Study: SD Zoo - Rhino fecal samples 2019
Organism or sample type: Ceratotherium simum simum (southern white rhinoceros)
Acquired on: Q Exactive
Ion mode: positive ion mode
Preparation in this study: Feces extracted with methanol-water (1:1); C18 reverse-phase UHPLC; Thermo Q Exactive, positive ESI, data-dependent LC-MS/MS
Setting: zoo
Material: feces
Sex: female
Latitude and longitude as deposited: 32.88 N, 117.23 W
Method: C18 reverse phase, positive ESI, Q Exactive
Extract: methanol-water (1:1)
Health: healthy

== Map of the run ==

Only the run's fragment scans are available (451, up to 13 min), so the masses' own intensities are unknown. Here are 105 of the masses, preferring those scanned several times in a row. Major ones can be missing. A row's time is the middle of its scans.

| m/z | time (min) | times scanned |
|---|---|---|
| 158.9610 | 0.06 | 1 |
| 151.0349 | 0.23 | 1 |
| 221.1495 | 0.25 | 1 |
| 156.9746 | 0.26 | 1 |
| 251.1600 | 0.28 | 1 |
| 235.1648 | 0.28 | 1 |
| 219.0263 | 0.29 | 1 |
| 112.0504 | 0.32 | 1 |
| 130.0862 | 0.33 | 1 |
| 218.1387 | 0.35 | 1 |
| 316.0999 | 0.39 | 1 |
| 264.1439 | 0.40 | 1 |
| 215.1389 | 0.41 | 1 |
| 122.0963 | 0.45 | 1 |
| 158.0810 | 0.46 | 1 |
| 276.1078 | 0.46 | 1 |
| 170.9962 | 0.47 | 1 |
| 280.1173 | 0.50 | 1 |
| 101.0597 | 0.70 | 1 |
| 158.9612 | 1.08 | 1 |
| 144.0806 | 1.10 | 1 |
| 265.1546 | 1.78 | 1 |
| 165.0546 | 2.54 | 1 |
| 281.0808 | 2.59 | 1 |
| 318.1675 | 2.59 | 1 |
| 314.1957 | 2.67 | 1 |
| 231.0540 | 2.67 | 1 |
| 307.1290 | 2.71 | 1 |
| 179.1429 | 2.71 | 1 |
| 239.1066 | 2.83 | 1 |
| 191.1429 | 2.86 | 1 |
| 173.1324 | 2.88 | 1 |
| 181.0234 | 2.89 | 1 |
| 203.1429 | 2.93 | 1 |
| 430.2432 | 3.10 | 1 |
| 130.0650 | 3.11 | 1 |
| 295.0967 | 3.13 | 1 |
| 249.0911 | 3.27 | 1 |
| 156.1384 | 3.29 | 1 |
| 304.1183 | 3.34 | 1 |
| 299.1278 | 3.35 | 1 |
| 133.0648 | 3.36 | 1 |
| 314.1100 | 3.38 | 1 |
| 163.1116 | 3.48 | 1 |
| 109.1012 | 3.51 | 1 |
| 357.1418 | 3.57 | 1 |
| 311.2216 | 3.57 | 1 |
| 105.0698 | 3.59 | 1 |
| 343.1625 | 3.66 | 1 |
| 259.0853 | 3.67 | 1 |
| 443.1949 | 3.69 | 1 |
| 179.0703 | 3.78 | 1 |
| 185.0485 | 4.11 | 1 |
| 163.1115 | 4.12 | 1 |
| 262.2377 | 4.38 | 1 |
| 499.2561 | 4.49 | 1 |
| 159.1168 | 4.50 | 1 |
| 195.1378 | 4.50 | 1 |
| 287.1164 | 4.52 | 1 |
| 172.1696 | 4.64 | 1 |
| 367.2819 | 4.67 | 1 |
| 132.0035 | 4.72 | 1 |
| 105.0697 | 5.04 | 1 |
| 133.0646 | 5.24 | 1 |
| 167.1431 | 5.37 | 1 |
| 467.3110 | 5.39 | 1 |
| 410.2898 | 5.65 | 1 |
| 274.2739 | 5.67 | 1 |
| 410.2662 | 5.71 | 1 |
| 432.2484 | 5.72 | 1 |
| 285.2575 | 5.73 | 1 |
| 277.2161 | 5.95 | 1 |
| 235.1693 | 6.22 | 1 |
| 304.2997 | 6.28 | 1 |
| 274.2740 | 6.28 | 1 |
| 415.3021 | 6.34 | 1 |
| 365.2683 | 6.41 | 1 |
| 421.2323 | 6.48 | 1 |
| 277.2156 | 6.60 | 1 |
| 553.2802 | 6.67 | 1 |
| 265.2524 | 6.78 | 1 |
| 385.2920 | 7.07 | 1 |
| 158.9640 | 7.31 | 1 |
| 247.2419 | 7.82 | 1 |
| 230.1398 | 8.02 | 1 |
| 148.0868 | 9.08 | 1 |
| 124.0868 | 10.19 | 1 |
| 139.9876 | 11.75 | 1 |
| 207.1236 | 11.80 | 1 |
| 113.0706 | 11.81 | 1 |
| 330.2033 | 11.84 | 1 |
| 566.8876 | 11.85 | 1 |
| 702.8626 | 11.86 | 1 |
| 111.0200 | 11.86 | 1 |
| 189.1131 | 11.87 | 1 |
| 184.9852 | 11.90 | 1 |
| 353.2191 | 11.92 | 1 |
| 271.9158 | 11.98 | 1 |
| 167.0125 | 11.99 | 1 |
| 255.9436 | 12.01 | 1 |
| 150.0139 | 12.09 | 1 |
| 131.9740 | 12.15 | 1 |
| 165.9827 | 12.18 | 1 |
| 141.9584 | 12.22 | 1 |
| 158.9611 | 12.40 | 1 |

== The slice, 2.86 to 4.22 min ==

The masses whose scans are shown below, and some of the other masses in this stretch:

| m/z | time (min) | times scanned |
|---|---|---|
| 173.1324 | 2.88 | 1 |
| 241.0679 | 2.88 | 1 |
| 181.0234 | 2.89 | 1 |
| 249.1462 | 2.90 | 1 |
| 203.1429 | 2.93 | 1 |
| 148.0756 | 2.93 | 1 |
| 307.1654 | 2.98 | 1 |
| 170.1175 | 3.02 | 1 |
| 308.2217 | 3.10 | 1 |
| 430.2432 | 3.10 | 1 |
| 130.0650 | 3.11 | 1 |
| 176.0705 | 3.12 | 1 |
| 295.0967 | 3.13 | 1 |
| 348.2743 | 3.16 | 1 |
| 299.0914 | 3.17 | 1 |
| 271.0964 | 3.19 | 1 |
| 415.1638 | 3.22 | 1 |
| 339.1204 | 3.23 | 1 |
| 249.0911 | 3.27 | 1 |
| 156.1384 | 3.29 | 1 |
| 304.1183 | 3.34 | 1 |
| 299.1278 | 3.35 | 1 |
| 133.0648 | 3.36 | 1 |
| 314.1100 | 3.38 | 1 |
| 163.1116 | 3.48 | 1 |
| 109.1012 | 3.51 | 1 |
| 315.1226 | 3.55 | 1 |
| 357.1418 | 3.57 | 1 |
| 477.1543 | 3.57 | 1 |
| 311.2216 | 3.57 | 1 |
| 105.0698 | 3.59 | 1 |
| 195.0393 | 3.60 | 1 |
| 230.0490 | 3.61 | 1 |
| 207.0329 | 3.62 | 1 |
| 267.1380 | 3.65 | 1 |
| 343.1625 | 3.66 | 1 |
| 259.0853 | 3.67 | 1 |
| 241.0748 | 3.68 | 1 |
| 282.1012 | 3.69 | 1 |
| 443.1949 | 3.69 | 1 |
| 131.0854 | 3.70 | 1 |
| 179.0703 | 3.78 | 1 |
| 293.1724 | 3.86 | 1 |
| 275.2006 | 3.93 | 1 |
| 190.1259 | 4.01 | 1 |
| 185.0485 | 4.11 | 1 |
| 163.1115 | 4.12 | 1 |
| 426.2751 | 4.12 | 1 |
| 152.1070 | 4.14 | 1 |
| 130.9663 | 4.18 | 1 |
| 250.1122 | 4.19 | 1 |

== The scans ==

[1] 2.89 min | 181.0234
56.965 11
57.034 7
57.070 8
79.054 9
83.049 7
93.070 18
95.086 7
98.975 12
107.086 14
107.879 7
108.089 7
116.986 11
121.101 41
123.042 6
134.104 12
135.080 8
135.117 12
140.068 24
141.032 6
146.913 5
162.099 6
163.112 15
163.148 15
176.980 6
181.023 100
By mass alone: 57.034 C3H5O+.

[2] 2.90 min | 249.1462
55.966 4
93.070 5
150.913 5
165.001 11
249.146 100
Best ion formula, uncertain: C13H22NaO3+. Another ion of the same compound would help confirm this.

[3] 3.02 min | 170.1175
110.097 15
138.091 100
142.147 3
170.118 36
Ion C9H16NO2+, likely [M+H]+ of C9H15NO2; structure open.
Fragment ions: m/z 170.118 precursor; m/z 138.091 C8H12NO+ (CH4O lost); m/z 110.097 C7H12N+ (C2H4O2 lost)
Chance of each structure for C9H15NO2 [M+H]+: methyl (2E)-2-(3,3-dimethylpyrrolidin-2-ylidene)acetate, COC(=O)C=C1NCCC1(C)C 15%; methyl (2Z)-2-(4,4-dimethylpyrrolidin-2-ylidene)acetate, COC(=O)C=C1CC(C)(C)CN1 4%; methyl 1-azabicyclo[2.2.2]octane-3-carboxylate, COC(=O)C1CN2CCC1CC2 4%; none of these 77%

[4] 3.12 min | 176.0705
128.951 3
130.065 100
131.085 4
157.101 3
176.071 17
Likely Indole-3-acetic acid, O=C(O)Cc1c[nH]c2ccccc12 (C10H9NO2, [M+H]+). Class: Indoles and derivatives.
Fragment ions: m/z 176.071 precursor; m/z 130.065 C9H8N+ indolylmethyl (quinolinium)
Chance of each structure for C10H9NO2 [M+H]+: Indole-3-acetic acid, O=C(O)Cc1c[nH]c2ccccc12 76%; none of these 24%

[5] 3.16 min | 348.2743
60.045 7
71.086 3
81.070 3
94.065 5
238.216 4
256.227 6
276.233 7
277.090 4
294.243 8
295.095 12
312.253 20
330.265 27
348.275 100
Ion C18H38NO5+, likely [M+H]+ of C18H37NO5; structure open.
Fragment ions: m/z 348.275 precursor; m/z 312.253 C18H34NO3+ (2 H2O lost); m/z 294.243 C18H32NO2+ (3 H2O lost); m/z 276.233 C18H30NO+; m/z 256.227 C15H30NO2+ (C3H8O3 lost); m/z 238.216 C15H28NO+; m/z 94.065 C6H8N+; m/z 81.070 C6H9+; m/z 71.086 C5H11+; m/z 60.045 C2H6NO+
Chance of each structure for C18H37NO5 [M+H]+: OCCCCCCCCCCCCC(O)C1NC(CO)C(O)C1O 18%; Broussonetine M, OCCCC(O)CCCCCCCCCC1NC(CO)C(O)C1O 13%; OCCCCC(O)CCCCCCCCC1NC(CO)C(O)C1O 8%; none of these 61%

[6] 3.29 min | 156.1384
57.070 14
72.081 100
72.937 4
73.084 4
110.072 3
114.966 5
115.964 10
Ion C9H18NO+, likely [M+H]+ of C9H17NO; structure open.
Fragment ions: m/z 72.081 C4H10N+ (C5H8O lost); m/z 57.070 C4H9+ (C5H9NO lost)

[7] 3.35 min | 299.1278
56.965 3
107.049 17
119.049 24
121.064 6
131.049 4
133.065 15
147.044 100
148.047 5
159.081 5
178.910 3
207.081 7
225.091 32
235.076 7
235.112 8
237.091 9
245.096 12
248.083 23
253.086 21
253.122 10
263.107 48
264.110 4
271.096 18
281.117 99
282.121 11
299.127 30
Likely Enterolactone, O=C1OCC(Cc2cccc(O)c2)C1Cc1cccc(O)c1 (C18H18O4, [M+H]+).
Fragment ions: m/z 299.127 precursor; m/z 281.117 C18H17O3+ (H2O lost); m/z 271.096 C16H15O4+ (C2H4 lost); m/z 263.107 C18H15O2+ (2 H2O lost); m/z 253.122 C17H17O2+ (CH2O2 lost); m/z 253.086 C16H13O3+ (C2H6O lost); m/z 248.083 C17H12O2+•; m/z 245.096 C18H13O+ (3 H2O lost); m/z 237.091 C16H13O2+ (C2H6O2 lost); m/z 235.112 C17H15O+ (CH2O2 + H2O lost); m/z 235.076 C16H11O2+; m/z 225.091 C15H13O2+ (C3H6O2 lost); m/z 207.081 C15H11O+ (C3H8O3 lost); m/z 159.081 C11H11O+; m/z 147.044 C9H7O2+; m/z 133.065 C9H9O+; m/z 131.049 C9H7O+; m/z 121.064 C8H9O+; m/z 119.049 C8H7O+; m/z 107.049 C7H7O+ from *Cc1cccc(O)c1
Chance of each structure for C18H18O4 [M+H]+: Enterolactone, O=C1OCC(Cc2cccc(O)c2)C1Cc1cccc(O)c1 74%; none of these 26%

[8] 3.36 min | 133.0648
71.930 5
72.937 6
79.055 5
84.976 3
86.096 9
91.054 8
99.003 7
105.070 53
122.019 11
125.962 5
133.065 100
Precursor loses CO to 105.070, C2H2O to 91.054. By mass alone: 105.070 C8H9+, 91.054 C7H7+, 86.096 C5H12N+. Possible markers: 86.096 (leucine or isoleucine immonium).

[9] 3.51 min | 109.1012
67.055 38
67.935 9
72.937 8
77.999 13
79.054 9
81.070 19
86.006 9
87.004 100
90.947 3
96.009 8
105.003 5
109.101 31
Composition C8H13+; not identified further. A better scan would help confirm this. Much of the strong signal is not assigned to this ion.

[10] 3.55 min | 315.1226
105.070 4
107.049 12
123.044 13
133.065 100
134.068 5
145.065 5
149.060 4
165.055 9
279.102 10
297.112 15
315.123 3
Ion C18H19O5+, likely [M+H]+ of C18H18O5; structure open. Class: Furanoid lignans.
Fragment ions: m/z 315.123 precursor; m/z 297.112 C18H17O4+ (H2O lost); m/z 279.102 C18H15O3+ (2 H2O lost); m/z 165.055 C9H9O3+; m/z 149.060 C9H9O2+; m/z 145.065 C10H9O+; m/z 133.065 C9H9O+; m/z 123.044 C7H7O2+; m/z 107.049 C7H7O+; m/z 105.070 C8H9+
Chance of each structure for C18H18O5 [M+H]+: 5-Hydroxyenterolactone, O=C1OCC(Cc2cccc(O)c2)C1Cc1cc(O)cc(O)c1 26%; 4'-Hydroxyenterolactone, O=C1OCC(Cc2ccc(O)c(O)c2)C1Cc1cccc(O)c1 10%; 4-Hydroxyenterolactone, O=C1OCC(Cc2cccc(O)c2)C1Cc1ccc(O)c(O)c1 8%; 6'-Hydroxyenterolactone, O=C1OCC(Cc2cc(O)ccc2O)C1Cc1cccc(O)c1 4%; 6-Hydroxyenterolactone, O=C1OCC(Cc2cccc(O)c2)C1Cc1cc(O)ccc1O 4%; none of these 48%

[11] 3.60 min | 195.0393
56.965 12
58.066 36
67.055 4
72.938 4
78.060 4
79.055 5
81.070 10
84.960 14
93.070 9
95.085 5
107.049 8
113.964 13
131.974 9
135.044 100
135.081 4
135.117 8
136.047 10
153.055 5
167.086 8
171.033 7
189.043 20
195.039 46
Not annotated.

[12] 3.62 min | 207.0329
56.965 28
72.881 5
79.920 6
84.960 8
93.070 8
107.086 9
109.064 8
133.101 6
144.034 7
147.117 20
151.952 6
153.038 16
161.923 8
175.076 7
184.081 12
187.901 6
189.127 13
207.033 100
By mass alone: 109.064 C7H9O+.

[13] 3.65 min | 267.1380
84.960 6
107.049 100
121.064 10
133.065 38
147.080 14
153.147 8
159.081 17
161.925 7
Ion C18H19O2+, likely [M+H]+ of C18H18O2; structure open.
Fragment ions: m/z 159.081 C11H11O+; m/z 147.080 C10H11O+; m/z 133.065 C9H9O+; m/z 121.064 C8H9O+; m/z 107.049 C7H7O+
Chance of each structure for C18H18O2 [M+H]+: 4b,5,6,10b,11,12-hexahydrochrysene-2,8-diol, Oc1ccc2c(c1)CCC1c3ccc(O)cc3CCC21 8%; Oc1ccc2c(c1)CCC1(C2)Cc2ccc(O)cc2C1 5%; Oc1ccc2c(c1)CC1(CC2)Cc2ccc(O)cc2C1 4%; none of these 83%

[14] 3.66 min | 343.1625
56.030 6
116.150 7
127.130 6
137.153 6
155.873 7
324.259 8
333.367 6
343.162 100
Best ion formula, uncertain: C17H24N2NaO4+. A better scan would help confirm this.

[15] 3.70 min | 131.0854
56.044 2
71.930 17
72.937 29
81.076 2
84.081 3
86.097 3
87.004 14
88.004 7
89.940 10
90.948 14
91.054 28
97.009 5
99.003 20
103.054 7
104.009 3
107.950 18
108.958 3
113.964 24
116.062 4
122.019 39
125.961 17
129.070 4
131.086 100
Best ion formula, uncertain: C10H11+. Much of the strong signal is not assigned to this ion.

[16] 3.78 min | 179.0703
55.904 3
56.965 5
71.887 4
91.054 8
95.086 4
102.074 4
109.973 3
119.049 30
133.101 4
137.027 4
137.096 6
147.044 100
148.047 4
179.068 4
[M+H]+ of C10H10O3; best candidate, uncertain: Methyl 4-hydroxycinnamate, COC(=O)C=Cc1ccc(O)cc1. Class: Cinnamic acids and derivatives.
Fragment ions: m/z 147.044 C9H7O2+ (CH4O lost); m/z 119.049 C8H7O+ (C2H4O2 lost); m/z 95.086 C7H11+ (C3O3 lost); m/z 91.054 C7H7+ (C3H4O3 lost)
Chance of each structure for C10H10O3 [M+H]+: Methyl 4-hydroxycinnamate, COC(=O)C=Cc1ccc(O)cc1 65%; methyl (2E)-3-(3-hydroxyphenyl)acrylate, COC(=O)C=Cc1cccc(O)c1 4%; none of these 31%

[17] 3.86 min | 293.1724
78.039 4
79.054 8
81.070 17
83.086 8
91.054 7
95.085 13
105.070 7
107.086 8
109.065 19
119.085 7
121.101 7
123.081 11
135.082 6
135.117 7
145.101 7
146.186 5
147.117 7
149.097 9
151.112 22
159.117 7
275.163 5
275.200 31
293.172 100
Ion C15H26NaO4+, likely [M+Na]+ of C15H26O4; structure open. A better scan would help confirm this.
Fragment ions: m/z 293.172 precursor; m/z 159.117 C12H15+; m/z 151.112 C10H15O+; m/z 149.097 C10H13O+; m/z 147.117 C11H15+; m/z 145.101 C11H13+; m/z 135.117 C10H15+; m/z 123.081 C8H11O+; m/z 121.101 C9H13+; m/z 119.085 C9H11+; m/z 109.065 C7H9O+; m/z 107.086 C8H11+; m/z 105.070 C8H9+; m/z 95.085 C7H11+; m/z 91.054 C7H7+; m/z 83.086 C6H11+; m/z 81.070 C6H9+; m/z 79.054 C6H7+

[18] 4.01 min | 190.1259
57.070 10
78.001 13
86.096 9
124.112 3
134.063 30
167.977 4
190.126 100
Ion C9H20NOS+, likely [M+H]+ of C9H19NOS; structure open.
Fragment ions: m/z 190.126 precursor; m/z 134.063 C5H12NOS+ (C4H8 lost); m/z 124.112 C8H14N+; m/z 86.096 C5H12N+; m/z 78.001 CH4NOS+; m/z 57.070 C4H9+

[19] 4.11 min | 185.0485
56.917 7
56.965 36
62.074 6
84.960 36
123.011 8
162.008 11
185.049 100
Probably not a sample metabolite as such: calcium adduct ion, CaC7H13O3+.

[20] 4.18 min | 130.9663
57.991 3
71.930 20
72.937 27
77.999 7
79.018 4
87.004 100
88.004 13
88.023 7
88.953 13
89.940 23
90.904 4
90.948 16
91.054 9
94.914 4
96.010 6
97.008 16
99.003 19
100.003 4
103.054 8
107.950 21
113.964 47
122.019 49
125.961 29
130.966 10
Probably not a sample metabolite as such: iron adduct ion, FeC2H5NO2+.

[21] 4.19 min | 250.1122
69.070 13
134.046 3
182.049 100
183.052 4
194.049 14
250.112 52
[M+H]+ of C11H15N5S; best candidate, uncertain: N-(3-methylbut-2-enyl)-2-methylsulfanyl-7H-purin-6-amine, CSc1nc(NCC=C(C)C)c2[nH]cnc2n1.
Fragment ions: m/z 250.112 precursor; m/z 194.049 C7H8N5S+ (C4H8 lost); m/z 182.049 C6H8N5S+ (C5H8 lost); m/z 69.070 C5H9+
Chance of each structure for C11H15N5S [M+H]+: N-(3-methylbut-2-enyl)-2-methylsulfanyl-7H-purin-6-amine, CSc1nc(NCC=C(C)C)c2[nH]cnc2n1 62%; none of these 38%

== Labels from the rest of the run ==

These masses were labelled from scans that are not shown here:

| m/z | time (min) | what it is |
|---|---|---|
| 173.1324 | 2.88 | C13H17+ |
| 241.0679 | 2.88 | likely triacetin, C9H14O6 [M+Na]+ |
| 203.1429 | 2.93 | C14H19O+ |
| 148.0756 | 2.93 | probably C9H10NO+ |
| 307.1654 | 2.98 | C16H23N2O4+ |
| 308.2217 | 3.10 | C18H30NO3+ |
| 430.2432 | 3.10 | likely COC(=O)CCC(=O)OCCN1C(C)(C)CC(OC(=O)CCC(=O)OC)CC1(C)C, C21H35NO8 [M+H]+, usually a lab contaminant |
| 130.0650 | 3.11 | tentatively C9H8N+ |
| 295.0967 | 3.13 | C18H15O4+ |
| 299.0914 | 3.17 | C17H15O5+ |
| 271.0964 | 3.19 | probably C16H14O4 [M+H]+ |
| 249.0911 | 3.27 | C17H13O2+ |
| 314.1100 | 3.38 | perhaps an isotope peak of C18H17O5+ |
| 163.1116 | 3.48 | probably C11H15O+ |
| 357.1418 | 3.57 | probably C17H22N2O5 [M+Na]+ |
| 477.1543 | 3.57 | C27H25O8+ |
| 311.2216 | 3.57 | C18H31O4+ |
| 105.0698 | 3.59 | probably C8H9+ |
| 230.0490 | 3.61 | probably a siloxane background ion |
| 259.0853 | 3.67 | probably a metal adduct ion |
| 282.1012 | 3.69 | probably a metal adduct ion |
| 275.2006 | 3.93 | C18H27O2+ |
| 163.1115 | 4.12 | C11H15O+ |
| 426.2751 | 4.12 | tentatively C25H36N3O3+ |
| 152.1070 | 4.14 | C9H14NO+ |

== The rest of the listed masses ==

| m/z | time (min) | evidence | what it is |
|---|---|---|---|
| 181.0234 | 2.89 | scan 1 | no label |
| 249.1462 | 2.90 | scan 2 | tentatively C13H22NaO3+ |
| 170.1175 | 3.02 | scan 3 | probably C9H15NO2 [M+H]+ |
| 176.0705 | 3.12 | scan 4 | likely Indole-3-acetic acid, C10H9NO2 [M+H]+ |
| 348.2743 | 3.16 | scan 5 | probably C18H37NO5 [M+H]+ |
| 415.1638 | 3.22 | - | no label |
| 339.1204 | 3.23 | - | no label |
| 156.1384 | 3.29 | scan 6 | probably C9H17NO [M+H]+ |
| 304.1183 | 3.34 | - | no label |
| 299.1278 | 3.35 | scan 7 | likely Enterolactone, C18H18O4 [M+H]+ |
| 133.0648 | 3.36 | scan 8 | no label |
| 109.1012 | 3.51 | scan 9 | probably C8H13+ (the spectrum may be mixed) |
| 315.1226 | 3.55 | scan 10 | probably C18H18O5 [M+H]+ |
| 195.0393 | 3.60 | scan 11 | no label |
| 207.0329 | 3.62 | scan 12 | no label |
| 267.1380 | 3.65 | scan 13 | probably C18H18O2 [M+H]+ |
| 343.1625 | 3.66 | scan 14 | tentatively C17H24N2NaO4+ |
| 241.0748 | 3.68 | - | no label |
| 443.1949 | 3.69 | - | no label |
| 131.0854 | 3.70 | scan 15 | tentatively C10H11+ (the spectrum may be mixed) |
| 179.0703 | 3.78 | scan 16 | tentatively Methyl 4-hydroxycinnamate, C10H10O3 [M+H]+ |
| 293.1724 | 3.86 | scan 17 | probably C15H26O4 [M+Na]+ |
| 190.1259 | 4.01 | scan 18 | probably C9H19NOS [M+H]+ |
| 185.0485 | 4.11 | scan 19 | probably a calcium adduct ion |
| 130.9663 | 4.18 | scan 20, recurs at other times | probably an iron adduct ion (perhaps background, or a peak's tail) |
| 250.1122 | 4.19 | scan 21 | tentatively N-(3-methylbut-2-enyl)-2-methylsulfanyl-7H-purin-6-amine, C11H15N5S [M+H]+ |